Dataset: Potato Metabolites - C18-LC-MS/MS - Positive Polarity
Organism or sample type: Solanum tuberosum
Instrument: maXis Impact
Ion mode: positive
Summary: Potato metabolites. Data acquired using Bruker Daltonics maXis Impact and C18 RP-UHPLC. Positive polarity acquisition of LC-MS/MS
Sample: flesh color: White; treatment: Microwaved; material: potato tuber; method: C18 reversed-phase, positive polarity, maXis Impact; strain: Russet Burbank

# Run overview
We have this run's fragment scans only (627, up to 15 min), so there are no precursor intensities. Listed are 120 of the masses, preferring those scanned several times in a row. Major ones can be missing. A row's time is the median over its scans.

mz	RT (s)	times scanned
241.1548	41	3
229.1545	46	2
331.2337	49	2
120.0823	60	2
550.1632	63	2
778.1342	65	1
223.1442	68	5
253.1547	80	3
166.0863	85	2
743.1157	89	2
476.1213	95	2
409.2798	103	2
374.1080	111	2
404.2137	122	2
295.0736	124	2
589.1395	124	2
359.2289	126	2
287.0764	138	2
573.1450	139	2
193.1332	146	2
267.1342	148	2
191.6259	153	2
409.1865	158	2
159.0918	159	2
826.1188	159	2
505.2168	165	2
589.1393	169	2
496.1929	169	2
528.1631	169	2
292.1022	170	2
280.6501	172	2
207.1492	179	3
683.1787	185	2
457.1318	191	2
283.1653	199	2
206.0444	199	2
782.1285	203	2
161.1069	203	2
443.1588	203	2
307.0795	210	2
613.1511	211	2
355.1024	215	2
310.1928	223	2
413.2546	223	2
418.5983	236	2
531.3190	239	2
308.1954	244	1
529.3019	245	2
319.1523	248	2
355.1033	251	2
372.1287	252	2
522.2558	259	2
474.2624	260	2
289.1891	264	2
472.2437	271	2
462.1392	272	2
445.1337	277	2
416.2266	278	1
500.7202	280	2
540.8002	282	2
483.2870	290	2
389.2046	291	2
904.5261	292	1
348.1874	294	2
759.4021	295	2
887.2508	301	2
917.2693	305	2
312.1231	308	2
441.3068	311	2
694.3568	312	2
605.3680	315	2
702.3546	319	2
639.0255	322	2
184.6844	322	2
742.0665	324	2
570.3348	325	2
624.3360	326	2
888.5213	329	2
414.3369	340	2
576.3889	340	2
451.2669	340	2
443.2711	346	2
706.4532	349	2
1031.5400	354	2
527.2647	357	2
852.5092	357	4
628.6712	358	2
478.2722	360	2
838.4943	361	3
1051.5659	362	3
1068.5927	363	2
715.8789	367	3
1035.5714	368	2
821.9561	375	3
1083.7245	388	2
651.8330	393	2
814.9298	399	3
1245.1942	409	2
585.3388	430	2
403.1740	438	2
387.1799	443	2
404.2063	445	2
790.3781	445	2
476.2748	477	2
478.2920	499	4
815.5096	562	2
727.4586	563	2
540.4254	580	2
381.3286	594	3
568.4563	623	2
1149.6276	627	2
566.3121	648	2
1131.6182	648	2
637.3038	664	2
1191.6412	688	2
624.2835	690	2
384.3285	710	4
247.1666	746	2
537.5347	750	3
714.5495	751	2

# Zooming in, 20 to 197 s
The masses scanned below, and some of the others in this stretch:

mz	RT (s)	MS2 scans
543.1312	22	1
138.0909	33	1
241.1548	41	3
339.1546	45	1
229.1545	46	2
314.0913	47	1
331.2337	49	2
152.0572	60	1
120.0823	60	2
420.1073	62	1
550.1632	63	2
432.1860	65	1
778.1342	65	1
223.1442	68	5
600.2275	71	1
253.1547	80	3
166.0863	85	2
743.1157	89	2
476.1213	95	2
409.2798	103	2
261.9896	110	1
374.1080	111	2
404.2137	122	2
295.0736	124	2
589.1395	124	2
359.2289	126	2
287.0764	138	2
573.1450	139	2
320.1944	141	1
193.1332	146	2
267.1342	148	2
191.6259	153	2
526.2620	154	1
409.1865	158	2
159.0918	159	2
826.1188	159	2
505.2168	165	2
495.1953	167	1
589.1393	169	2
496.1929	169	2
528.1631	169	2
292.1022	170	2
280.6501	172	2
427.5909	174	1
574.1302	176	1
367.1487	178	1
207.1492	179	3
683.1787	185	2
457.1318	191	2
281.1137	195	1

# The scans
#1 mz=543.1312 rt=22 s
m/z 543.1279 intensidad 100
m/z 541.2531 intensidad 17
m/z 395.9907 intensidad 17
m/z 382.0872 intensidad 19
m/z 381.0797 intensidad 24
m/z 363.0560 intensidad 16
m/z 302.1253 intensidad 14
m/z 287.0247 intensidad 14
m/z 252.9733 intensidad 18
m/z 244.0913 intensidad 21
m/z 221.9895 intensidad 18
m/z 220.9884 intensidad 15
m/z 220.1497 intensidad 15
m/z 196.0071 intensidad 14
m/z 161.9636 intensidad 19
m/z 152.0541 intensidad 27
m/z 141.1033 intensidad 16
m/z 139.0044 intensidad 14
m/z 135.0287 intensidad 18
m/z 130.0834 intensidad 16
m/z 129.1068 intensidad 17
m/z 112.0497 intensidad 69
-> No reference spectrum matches. Formula: undetermined. Neutral losses: C6H10O5 to 381.0797. Low-mass fragments fit 141.1033 C7H13N2O+, 112.0497 C4H6N3O+.

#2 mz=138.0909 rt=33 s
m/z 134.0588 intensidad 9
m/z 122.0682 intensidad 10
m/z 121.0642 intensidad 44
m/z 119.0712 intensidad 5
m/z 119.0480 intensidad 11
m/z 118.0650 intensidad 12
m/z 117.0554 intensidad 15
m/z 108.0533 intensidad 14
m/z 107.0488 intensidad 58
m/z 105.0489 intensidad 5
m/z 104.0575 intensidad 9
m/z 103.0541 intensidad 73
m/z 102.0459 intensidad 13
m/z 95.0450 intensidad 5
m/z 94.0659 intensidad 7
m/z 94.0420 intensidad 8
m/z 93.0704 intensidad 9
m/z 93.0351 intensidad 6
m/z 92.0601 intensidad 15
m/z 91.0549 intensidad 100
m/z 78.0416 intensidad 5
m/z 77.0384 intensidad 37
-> Composition C8H12NO+; not identified further. (p = 1.00).
Assigned peaks: 77.0384: C6H5+; 91.0549: C7H7+; 93.0704: C7H9+; 94.0659: C6H8N+; 102.0459: C8H6+•; 103.0541: C8H7+; 107.0488: C7H7O+; 121.0642: C8H9O+

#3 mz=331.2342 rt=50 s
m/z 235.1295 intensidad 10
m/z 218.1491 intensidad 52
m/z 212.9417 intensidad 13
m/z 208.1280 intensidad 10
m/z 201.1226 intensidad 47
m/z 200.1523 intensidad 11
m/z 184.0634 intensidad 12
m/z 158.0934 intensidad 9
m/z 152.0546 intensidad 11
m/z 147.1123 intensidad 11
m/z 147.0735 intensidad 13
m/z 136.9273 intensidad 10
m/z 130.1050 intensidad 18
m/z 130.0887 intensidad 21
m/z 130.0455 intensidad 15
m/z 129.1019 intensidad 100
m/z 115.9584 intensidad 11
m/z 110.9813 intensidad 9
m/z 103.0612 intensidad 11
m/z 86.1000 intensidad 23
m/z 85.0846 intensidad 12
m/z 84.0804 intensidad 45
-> Composition C15H31N4O4+; not identified further. (p = 0.93).
Chance of each structure for C15H30N4O4 [M+H]+: Ile-Lys-Ala, CCC(C)C(N)C(=O)NC(CCCCN)C(=O)NC(C)C(=O)O (0.14); isoleucylalanyllysine, CCC(C)C(N)C(=O)NC(C)C(=O)NC(CCCCN)C(=O)O (0.13); Lys-Ala-Ile, CCC(C)C(NC(=O)C(C)NC(=O)C(N)CCCCN)C(=O)O (0.08); Lys-Ile-Ala, CCC(C)C(NC(=O)C(N)CCCCN)C(=O)NC(C)C(=O)O (0.06); leucylalanyllysine, CC(C)CC(N)C(=O)NC(C)C(=O)NC(CCCCN)C(=O)O (0.05); not listed (0.54)
Assigned peaks: 84.0804: C5H10N+; 147.1123: C6H15N2O2+; 201.1226: C9H17N2O3+; 208.1280: C7H18N3O4+; 218.1491: C9H20N3O3+

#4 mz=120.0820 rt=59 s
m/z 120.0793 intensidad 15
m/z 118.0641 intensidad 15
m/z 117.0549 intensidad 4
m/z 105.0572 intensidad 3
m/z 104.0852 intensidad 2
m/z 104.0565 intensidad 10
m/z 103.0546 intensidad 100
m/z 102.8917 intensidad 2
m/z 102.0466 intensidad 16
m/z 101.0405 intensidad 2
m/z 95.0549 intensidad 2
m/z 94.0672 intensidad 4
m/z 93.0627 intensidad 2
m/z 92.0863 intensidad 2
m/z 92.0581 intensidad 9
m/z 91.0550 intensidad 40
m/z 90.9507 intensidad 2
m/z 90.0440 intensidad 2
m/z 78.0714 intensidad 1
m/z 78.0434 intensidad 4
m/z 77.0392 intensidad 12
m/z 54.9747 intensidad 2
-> Composition C8H10N+; not identified further. (p = 1.00).
Assigned peaks: 77.0392: C6H5+; 91.0550: C7H7+; 102.0466: C8H6+•; 103.0546: C8H7+

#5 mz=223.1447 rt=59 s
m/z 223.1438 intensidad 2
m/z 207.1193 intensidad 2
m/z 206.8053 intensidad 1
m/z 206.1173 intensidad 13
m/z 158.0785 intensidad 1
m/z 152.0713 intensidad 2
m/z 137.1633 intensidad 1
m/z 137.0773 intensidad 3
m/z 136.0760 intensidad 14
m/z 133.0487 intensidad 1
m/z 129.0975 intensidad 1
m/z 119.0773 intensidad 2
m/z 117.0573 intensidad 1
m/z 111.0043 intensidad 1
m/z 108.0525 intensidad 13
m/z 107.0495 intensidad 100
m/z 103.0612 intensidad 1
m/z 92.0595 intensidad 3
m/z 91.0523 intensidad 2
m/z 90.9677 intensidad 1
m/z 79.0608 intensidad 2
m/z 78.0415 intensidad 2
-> Composition C12H19N2O2+; not identified further. (p = 1.00).
Assigned peaks: 107.0495: C7H7O+; 136.0760: C8H10NO+; 206.1173: C12H16NO2+; 223.1438: C12H19N2O2+ (precursor)

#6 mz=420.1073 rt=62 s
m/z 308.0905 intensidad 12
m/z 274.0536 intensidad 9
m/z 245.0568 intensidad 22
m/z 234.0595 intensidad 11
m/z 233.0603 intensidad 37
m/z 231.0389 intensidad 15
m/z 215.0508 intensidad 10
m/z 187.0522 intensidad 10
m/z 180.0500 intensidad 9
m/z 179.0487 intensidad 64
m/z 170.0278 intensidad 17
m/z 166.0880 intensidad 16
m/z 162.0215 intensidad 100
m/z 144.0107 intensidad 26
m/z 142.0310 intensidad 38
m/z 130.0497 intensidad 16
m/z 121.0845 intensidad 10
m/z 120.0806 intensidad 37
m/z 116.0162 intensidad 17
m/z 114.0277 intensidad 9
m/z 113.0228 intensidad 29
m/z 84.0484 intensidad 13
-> C15H22N3O9S+; most likely C15H21N3O9S as [M+H]+. No structure assigned. (p = 0.89).
Assigned peaks: 113.0228: C5H5O3+; 116.0162: C4H6NOS+; 130.0497: C5H8NO3+; 142.0310: C6H8NOS+; 144.0107: C5H6NO2S+; 162.0215: C5H8NO3S+; 170.0278: C7H8NO2S+; 187.0522: C7H11N2O2S+; 231.0389: C11H7N2O4+; 245.0568: C12H9N2O4+; 308.0905: C10H18N3O6S+

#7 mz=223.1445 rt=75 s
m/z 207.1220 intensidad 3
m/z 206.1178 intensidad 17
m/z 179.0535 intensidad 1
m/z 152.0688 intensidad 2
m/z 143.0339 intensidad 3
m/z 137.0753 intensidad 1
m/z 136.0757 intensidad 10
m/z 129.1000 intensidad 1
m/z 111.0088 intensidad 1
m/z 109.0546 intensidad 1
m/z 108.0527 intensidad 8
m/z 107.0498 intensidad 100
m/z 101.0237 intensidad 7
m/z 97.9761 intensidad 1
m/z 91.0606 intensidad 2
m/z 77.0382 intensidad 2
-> Composition C12H19N2O2+; not identified further. (p = 1.00).
Assigned peaks: 107.0498: C7H7O+; 136.0757: C8H10NO+; 206.1178: C12H16NO2+

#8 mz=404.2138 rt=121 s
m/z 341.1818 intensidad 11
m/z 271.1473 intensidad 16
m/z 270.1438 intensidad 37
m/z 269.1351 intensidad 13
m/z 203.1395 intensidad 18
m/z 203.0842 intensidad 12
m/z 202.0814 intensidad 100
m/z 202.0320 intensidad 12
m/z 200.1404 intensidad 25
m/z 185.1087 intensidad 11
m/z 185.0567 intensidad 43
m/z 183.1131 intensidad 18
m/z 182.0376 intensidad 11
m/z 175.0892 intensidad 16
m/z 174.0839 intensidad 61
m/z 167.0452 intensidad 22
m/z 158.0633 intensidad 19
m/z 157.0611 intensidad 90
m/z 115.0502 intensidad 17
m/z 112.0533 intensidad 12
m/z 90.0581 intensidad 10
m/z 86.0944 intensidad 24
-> C16H30N5O7+; most likely C16H29N5O7 as [M+H]+. No structure assigned. (p = 0.94).
Chance of each structure for C16H29N5O7 [M+H]+: CC(C)CC(NC(=O)C(CC(N)=O)NC(=O)C(N)CO)C(=O)NC(C)C(=O)O (in silico) (0.12); CCC(C)C(NC(=O)C(CC(N)=O)NC(=O)C(N)CO)C(=O)NC(C)C(=O)O (in silico) (0.04); not listed (0.84)
Assigned peaks: 115.0502: C4H7N2O2+; 157.0611: C6H9N2O3+; 167.0452: C7H7N2O3+; 183.1131: C9H15N2O2+; 185.0567: C7H9N2O4+; 185.1087: C12H13N2+; 202.0320: C5H6N4O5+•; 202.0814: C7H12N3O4+; 203.1395: C9H19N2O3+; 269.1351: C9H21N2O7+; 270.1438: C12H20N3O4+; 341.1818: C15H25N4O5+

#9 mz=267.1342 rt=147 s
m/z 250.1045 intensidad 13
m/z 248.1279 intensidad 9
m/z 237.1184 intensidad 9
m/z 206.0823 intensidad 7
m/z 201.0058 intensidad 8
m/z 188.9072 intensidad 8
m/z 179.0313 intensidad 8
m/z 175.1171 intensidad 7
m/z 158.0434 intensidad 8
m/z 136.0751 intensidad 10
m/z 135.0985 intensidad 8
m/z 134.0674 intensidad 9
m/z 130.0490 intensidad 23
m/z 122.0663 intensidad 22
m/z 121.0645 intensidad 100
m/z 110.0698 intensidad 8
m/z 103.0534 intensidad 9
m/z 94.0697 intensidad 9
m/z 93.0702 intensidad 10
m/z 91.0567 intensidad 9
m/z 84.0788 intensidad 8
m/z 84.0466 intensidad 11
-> C13H19N2O4+; most likely C13H18N2O4 as [M+H]+. No structure assigned. (p = 0.93).
Chance of each structure for C13H18N2O4 [M+H]+: gamma-glutamyltyramine, NC(CCC(=O)NCCc1ccc(O)cc1)C(=O)O (0.28); NC(=O)CCC(NCCc1ccc(O)cc1)C(=O)O (0.17); not listed (0.55)
Assigned peaks: 93.0702: C7H9+; 103.0534: C8H7+; 121.0645: C8H9O+; 130.0490: C5H8NO3+; 136.0751: C8H10NO+; 206.0823: C11H12NO3+

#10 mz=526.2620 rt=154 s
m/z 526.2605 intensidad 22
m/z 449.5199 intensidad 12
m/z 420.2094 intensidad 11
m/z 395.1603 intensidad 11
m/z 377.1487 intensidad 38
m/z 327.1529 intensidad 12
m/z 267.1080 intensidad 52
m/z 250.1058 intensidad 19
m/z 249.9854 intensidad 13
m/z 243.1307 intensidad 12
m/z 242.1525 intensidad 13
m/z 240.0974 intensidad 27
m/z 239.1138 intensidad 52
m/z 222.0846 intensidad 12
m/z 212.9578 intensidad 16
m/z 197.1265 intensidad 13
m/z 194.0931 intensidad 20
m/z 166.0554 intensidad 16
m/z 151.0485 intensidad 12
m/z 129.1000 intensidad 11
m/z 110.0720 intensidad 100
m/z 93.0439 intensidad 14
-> C22H36N7O8+; most likely C22H35N7O8 as [M+H]+. No structure assigned. A better scan would help confirm this. (p = 0.74).
Chance of each structure for C22H35N7O8 [M+H]+: CC(C)CC(NC(=O)C(CCC(N)=O)NC(=O)C(CCC(=O)O)NC(=O)C(N)Cc1cnc[nH]1)C(=O)O (in silico) (0.07); CCC(C)C(NC(=O)C(CCC(N)=O)NC(=O)C(CCC(=O)O)NC(=O)C(N)Cc1cnc[nH]1)C(=O)O (in silico) (0.04); not listed (0.89)
Assigned peaks: 93.0439: C5H5N2+; 110.0720: C5H8N3+; 194.0931: C9H12N3O2+; 197.1265: C8H15N5O+•; 243.1307: C6H19N4O6+; 420.2094: C16H30N5O8+; 526.2605: C22H36N7O8+ (precursor)

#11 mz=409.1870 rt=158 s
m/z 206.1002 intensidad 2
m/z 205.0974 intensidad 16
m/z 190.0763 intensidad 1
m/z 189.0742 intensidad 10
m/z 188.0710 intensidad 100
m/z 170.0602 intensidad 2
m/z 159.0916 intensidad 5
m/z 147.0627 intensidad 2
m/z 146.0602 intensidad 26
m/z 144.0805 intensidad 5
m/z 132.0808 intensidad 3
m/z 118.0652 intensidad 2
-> Composition C22H25N4O4+; not identified further. (p = 0.99).
Assigned peaks: 144.0805: C10H10N+; 146.0602: C9H8NO+; 159.0916: C10H11N2+; 188.0710: C11H10NO2+; 205.0974: C11H13N2O2+

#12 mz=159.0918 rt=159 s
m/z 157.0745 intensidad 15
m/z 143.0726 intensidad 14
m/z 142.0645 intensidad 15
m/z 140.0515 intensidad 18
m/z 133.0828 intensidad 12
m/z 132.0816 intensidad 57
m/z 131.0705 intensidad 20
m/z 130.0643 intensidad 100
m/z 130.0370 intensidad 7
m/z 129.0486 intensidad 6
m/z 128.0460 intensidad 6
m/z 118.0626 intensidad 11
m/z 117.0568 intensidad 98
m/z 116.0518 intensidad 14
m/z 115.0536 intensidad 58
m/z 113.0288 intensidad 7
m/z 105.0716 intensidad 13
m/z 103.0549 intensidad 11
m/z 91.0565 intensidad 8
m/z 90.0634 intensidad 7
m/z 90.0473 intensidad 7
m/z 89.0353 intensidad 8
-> C10H11N2+; most likely C10H10N2 as [M+H]+. No structure assigned. (p = 0.93).
Chance of each structure for C10H10N2 [M+H]+: 1,2,3,4-tetrahydropyrrolo[2,3-b]indole, c1ccc2c3c([nH]c2c1)NCC3 (0.39); 3-(aziridin-2-yl)-1H-indole, c1ccc2c(C3CN3)c[nH]c2c1 (0.10); 2-(1H-indol-3-yl)ethanimine, N=CCc1c[nH]c2ccccc12 (0.06); not listed (0.45)
Assigned peaks: 103.0549: C8H7+; 115.0536: C9H7+; 117.0568: C8H7N+•; 130.0643: C9H8N+; 132.0816: C9H10N+; 142.0645: C10H8N+; 143.0726: C10H9N+•

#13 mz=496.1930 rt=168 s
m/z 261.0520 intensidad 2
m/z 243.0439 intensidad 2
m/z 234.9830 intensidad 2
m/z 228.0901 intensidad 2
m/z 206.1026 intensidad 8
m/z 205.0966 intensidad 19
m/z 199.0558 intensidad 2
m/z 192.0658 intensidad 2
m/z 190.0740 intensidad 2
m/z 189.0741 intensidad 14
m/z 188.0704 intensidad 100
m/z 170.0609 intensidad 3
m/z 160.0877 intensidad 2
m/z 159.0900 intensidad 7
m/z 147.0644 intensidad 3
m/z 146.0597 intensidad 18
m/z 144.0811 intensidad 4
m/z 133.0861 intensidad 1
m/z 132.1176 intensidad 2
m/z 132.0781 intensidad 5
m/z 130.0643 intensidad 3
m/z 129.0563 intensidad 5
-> Composition C22H30N3O10+; not identified further. (p = 0.91).
Assigned peaks: 146.0597: C9H8NO+; 188.0704: C11H10NO2+; 205.0966: C11H13N2O2+

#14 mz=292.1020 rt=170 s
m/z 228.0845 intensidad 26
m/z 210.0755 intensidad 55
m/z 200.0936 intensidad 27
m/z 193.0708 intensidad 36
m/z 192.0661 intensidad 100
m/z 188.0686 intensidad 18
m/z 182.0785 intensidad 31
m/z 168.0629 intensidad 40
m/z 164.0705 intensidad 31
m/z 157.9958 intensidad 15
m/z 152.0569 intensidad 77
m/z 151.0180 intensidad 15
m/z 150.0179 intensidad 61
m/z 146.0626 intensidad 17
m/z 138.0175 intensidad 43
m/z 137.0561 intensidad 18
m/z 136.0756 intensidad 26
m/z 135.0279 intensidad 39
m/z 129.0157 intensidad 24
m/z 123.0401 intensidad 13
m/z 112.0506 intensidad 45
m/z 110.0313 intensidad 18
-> C11H18NO8+; most likely C11H17NO8 as [M+H]+. No structure assigned. (p = 0.87). Likely class: Carboxylic acids and derivatives. A better scan would help confirm this.
Chance of each structure for C11H17NO8 [M+H]+: CC(C)C(NC(=O)CC(O)(CC(=O)O)C(=O)O)C(=O)O (in silico) (0.08); CC(C)C(NC(=O)C(O)(CC(=O)O)CC(=O)O)C(=O)O (in silico) (0.06); not listed (0.86)
Assigned peaks: 135.0279: C4H7O5+; 136.0756: C8H10NO+; 138.0175: C6H4NO3+; 150.0179: C7H4NO3+; 164.0705: C9H10NO2+; 192.0661: C10H10NO3+; 210.0755: C10H12NO4+

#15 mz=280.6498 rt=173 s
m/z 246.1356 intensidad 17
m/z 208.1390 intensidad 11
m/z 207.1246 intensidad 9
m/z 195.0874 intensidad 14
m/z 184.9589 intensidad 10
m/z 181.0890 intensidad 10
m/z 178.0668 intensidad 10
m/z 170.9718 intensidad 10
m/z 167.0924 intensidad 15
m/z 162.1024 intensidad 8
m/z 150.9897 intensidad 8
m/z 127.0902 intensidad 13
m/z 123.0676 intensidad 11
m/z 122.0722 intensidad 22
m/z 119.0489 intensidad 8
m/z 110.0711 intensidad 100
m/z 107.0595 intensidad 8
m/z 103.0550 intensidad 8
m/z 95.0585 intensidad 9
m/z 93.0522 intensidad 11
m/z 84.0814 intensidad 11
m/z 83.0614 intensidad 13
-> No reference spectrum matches. Formula: undetermined.

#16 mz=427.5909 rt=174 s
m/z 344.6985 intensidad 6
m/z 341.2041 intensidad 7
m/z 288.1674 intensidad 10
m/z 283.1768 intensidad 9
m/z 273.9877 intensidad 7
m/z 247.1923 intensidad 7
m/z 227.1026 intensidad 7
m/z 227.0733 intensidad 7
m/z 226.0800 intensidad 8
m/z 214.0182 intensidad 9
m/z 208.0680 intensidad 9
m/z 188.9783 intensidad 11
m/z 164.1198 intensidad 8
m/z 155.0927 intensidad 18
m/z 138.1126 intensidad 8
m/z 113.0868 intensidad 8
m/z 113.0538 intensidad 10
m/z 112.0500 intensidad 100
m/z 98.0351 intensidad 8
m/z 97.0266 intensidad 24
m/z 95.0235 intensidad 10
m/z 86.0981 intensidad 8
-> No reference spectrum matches. Formula: undetermined. Low-mass fragments fit 95.0235 C4H3N2O+.

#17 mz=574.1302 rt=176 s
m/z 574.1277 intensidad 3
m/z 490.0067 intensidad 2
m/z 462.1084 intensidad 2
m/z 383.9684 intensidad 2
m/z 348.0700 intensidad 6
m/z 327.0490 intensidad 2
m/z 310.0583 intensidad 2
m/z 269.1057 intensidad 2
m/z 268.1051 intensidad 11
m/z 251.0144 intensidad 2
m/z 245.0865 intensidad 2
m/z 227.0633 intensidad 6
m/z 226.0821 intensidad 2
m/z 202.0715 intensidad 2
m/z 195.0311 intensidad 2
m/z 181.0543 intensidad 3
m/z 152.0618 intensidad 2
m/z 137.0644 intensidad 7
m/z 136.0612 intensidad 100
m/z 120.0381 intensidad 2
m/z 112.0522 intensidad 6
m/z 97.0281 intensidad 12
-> C19H25N7O12P+; most likely C19H24N7O12P as [M+H]+. No structure assigned. (p = 0.94).
Chance of each structure for C19H24N7O12P [M+H]+: Nc1ncnc2c1ncn2C1OC(CO)C(OP(=O)(O)OCC2OC(n3ccc(=O)[nH]c3=O)C(O)C2O)C1O (0.25); Uridylyladenosine, Nc1ncnc2c1ncn2C1OC(COP(=O)(O)OC2C(CO)OC(n3ccc(=O)[nH]c3=O)C2O)C(O)C1O (0.17); not listed (0.58)
Assigned peaks: 97.0281: C5H5O2+; 574.1277: C19H25N7O12P+ (precursor)

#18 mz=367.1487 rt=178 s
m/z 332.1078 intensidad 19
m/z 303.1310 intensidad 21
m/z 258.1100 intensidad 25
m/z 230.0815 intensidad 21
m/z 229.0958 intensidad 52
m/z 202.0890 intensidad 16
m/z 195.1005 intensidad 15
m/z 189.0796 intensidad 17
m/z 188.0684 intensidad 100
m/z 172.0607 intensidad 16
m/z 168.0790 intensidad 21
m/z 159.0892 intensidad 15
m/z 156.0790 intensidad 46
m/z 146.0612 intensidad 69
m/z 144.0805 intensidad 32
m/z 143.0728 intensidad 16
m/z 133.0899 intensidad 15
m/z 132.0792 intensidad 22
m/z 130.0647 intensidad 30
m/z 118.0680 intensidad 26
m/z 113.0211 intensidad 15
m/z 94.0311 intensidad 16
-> [M+H]+ of C17H22N2O7; best candidate, uncertain: 1-beta-D-Glucopyranosyl-L-tryptophan, NC(Cc1cn(C2OC(CO)C(O)C(O)C2O)c2ccccc12)C(=O)O. (p = 0.66).
Chance of each structure for C17H22N2O7 [M+H]+: 1-beta-D-Glucopyranosyl-L-tryptophan, NC(Cc1cn(C2OC(CO)C(O)C(O)C2O)c2ccccc12)C(=O)O (0.66); Tryptophan 2-C-mannoside, NC(Cc1c(C2OC(CO)C(O)C(O)C2O)[nH]c2ccccc12)C(=O)O (0.09); not listed (0.25)
Assigned peaks: 130.0647: C9H8N+; 143.0728: C10H9N+•; 144.0805: C10H10N+; 146.0612: C9H8NO+; 168.0790: C9H12O3+•; 172.0607: C7H10NO4+; 189.0796: C11H11NO2+•; 195.1005: C11H15O3+; 229.0958: C13H13N2O2+; 230.0815: C13H12NO3+; 258.1100: C12H18O6+•; 303.1310: C13H21NO7+•

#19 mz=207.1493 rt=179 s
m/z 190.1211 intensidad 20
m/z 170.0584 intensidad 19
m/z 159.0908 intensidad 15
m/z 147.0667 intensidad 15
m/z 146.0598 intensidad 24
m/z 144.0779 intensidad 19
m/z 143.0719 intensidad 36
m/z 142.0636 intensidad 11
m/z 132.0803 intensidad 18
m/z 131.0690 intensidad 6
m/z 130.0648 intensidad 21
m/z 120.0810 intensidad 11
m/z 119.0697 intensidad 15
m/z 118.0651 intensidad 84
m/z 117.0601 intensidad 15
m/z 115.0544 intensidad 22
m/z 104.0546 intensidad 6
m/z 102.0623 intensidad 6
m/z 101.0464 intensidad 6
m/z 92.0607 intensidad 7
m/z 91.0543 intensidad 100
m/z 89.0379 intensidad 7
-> C12H19N2O+; most likely C12H18N2O as [M+H]+. No structure assigned. (p = 0.97).
Assigned peaks: 89.0379: C7H5+; 91.0543: C7H7+; 115.0544: C9H7+; 118.0651: C8H8N+; 130.0648: C9H8N+; 132.0803: C9H10N+; 143.0719: C10H9N+•; 147.0667: C9H9NO+•; 159.0908: C10H11N2+; 190.1211: C12H16NO+

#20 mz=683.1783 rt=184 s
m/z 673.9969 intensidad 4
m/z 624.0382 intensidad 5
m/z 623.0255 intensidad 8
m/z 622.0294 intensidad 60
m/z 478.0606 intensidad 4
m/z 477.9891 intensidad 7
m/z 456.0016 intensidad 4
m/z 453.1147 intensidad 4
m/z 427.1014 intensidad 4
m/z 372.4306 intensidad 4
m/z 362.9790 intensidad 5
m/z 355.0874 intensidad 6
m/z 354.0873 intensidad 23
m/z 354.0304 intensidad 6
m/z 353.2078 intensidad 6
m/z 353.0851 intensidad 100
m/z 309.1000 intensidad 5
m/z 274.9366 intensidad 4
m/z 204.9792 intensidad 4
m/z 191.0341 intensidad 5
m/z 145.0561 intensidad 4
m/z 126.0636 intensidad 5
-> Tentative composition C28H36NaO18+. (p = 0.52).
Assigned peaks: 191.0341: C10H7O4+; 353.2078: C21H30NaO3+; 453.1147: C22H22NaO9+

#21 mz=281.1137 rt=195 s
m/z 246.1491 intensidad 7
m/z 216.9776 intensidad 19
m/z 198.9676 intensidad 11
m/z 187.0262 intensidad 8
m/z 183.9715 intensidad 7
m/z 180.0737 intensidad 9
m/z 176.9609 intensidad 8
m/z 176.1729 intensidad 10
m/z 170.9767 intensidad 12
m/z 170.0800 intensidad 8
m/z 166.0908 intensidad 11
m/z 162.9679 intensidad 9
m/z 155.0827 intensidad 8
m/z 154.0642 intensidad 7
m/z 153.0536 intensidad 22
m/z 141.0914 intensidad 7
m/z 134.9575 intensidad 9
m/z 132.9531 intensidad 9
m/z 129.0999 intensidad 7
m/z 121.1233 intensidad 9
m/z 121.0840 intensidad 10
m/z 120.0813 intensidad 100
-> Tentative composition C13H17N2O5+. (p = 0.56).
Chance of each structure for C13H16N2O5 [M+H]+: H-phe-asp-oh, NC(Cc1ccccc1)C(=O)NC(CC(=O)O)C(=O)O (0.21); Asp-Phe, NC(CC(=O)O)C(=O)NC(Cc1ccccc1)C(=O)O (0.07); not listed (0.72)
Assigned peaks: 141.0914: C8H13O2+; 153.0536: C8H9O3+; 154.0642: C11H8N+; 155.0827: C7H11N2O2+; 170.0800: C8H12NO3+

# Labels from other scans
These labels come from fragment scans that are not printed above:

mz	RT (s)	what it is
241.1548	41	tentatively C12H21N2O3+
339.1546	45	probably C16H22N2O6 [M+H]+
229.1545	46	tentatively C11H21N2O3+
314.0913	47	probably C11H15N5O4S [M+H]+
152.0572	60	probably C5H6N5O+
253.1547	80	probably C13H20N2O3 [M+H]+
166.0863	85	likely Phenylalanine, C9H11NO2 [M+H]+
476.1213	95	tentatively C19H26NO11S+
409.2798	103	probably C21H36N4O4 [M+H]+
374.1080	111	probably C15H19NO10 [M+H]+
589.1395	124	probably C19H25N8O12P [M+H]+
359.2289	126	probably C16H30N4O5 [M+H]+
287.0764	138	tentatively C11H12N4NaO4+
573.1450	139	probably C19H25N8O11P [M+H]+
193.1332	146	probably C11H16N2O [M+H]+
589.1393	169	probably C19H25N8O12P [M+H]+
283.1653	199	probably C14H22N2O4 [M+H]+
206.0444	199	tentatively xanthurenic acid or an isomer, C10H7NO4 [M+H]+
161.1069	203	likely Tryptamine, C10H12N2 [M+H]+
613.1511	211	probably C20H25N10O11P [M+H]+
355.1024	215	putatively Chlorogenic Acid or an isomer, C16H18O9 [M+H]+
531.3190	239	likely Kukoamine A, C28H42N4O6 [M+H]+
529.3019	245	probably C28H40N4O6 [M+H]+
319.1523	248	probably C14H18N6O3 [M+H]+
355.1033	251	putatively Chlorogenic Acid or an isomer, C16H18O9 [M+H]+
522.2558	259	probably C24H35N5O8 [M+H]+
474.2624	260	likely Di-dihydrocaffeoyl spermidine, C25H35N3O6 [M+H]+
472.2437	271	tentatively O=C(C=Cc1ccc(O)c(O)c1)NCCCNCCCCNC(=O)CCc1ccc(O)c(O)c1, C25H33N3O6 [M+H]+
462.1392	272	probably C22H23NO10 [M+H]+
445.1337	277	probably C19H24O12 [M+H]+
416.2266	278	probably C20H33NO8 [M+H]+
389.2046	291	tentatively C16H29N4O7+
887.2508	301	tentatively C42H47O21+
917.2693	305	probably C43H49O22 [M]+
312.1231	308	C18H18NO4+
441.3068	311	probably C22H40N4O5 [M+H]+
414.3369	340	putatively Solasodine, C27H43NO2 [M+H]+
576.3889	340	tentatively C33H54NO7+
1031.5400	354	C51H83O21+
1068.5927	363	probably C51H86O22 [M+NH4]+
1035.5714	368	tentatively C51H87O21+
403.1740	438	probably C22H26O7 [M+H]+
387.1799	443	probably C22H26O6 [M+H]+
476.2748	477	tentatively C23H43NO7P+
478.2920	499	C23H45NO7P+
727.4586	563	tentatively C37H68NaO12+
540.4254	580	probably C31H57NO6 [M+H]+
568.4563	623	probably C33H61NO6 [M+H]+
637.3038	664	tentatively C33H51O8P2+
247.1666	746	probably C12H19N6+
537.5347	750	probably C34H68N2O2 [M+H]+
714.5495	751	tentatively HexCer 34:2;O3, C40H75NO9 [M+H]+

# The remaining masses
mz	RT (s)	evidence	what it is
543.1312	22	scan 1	unlabelled
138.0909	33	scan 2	C8H12NO+
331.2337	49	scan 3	C15H31N4O4+
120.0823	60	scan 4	C8H10N+
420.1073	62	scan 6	probably C15H21N3O9S [M+H]+
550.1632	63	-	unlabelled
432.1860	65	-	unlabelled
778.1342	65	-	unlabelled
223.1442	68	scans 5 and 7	C12H19N2O2+
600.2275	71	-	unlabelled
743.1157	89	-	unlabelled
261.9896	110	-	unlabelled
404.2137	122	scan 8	probably C16H29N5O7 [M+H]+
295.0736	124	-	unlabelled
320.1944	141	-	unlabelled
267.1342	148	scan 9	probably C13H18N2O4 [M+H]+
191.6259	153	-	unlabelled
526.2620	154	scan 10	probably C22H35N7O8 [M+H]+
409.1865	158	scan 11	C22H25N4O4+
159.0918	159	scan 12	probably C10H10N2 [M+H]+
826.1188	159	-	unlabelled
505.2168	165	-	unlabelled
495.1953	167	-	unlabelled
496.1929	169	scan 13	C22H30N3O10+
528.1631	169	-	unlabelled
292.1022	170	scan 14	probably C11H17NO8 [M+H]+
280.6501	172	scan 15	unlabelled
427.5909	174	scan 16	unlabelled
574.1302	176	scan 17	probably C19H24N7O12P [M+H]+
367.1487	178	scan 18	tentatively 1-beta-D-Glucopyranosyl-L-tryptophan, C17H22N2O7 [M+H]+
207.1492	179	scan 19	probably C12H18N2O [M+H]+
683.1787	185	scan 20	tentatively C28H36NaO18+
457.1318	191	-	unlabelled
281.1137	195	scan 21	tentatively C13H17N2O5+
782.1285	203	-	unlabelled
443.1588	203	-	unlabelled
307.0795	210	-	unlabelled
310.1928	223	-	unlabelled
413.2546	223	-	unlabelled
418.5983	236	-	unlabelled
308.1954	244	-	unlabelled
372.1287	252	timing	probably [M+NH4]+ of the molecule that gives 355.1033 (putatively Chlorogenic Acid or an isomer)
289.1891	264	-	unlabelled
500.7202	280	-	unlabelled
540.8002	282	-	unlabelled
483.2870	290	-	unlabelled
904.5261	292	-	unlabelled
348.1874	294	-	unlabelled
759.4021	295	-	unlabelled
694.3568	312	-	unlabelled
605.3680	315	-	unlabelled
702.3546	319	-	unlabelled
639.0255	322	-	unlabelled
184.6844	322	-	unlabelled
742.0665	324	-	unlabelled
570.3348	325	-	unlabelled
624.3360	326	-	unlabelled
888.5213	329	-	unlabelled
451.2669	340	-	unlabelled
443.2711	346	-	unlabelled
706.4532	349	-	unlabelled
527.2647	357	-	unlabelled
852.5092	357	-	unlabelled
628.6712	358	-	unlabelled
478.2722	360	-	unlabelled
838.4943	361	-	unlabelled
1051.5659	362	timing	probably [M+H]+ of the molecule that gives 1068.5927 (C51H86O22)
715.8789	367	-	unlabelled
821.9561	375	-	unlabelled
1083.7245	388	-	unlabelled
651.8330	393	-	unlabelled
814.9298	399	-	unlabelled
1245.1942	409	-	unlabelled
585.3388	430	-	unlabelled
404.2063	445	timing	probably [M+NH4]+ of the molecule that gives 387.1799 (C22H26O6)
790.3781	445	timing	probably [2M+NH4]+ of the molecule that gives 387.1799 (C22H26O6)
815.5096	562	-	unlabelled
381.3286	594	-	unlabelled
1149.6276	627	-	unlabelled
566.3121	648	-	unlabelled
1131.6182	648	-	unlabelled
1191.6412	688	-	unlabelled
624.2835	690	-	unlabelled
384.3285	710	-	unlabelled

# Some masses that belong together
- At 251 s, 2 masses probably come from one molecule, putatively Chlorogenic Acid or an isomer (C16H18O9): 355.1033 [M+H]+ and 372.1287 [M+NH4]+.
- At 363 s, 2 masses probably come from one molecule, C51H86O22: 1068.5927 [M+NH4]+ and 1051.5659 [M+H]+.
- At 443 s, 3 masses probably come from one molecule, C22H26O6: 387.1799 [M+H]+, 404.2063 [M+NH4]+ and 790.3781 [2M+NH4]+.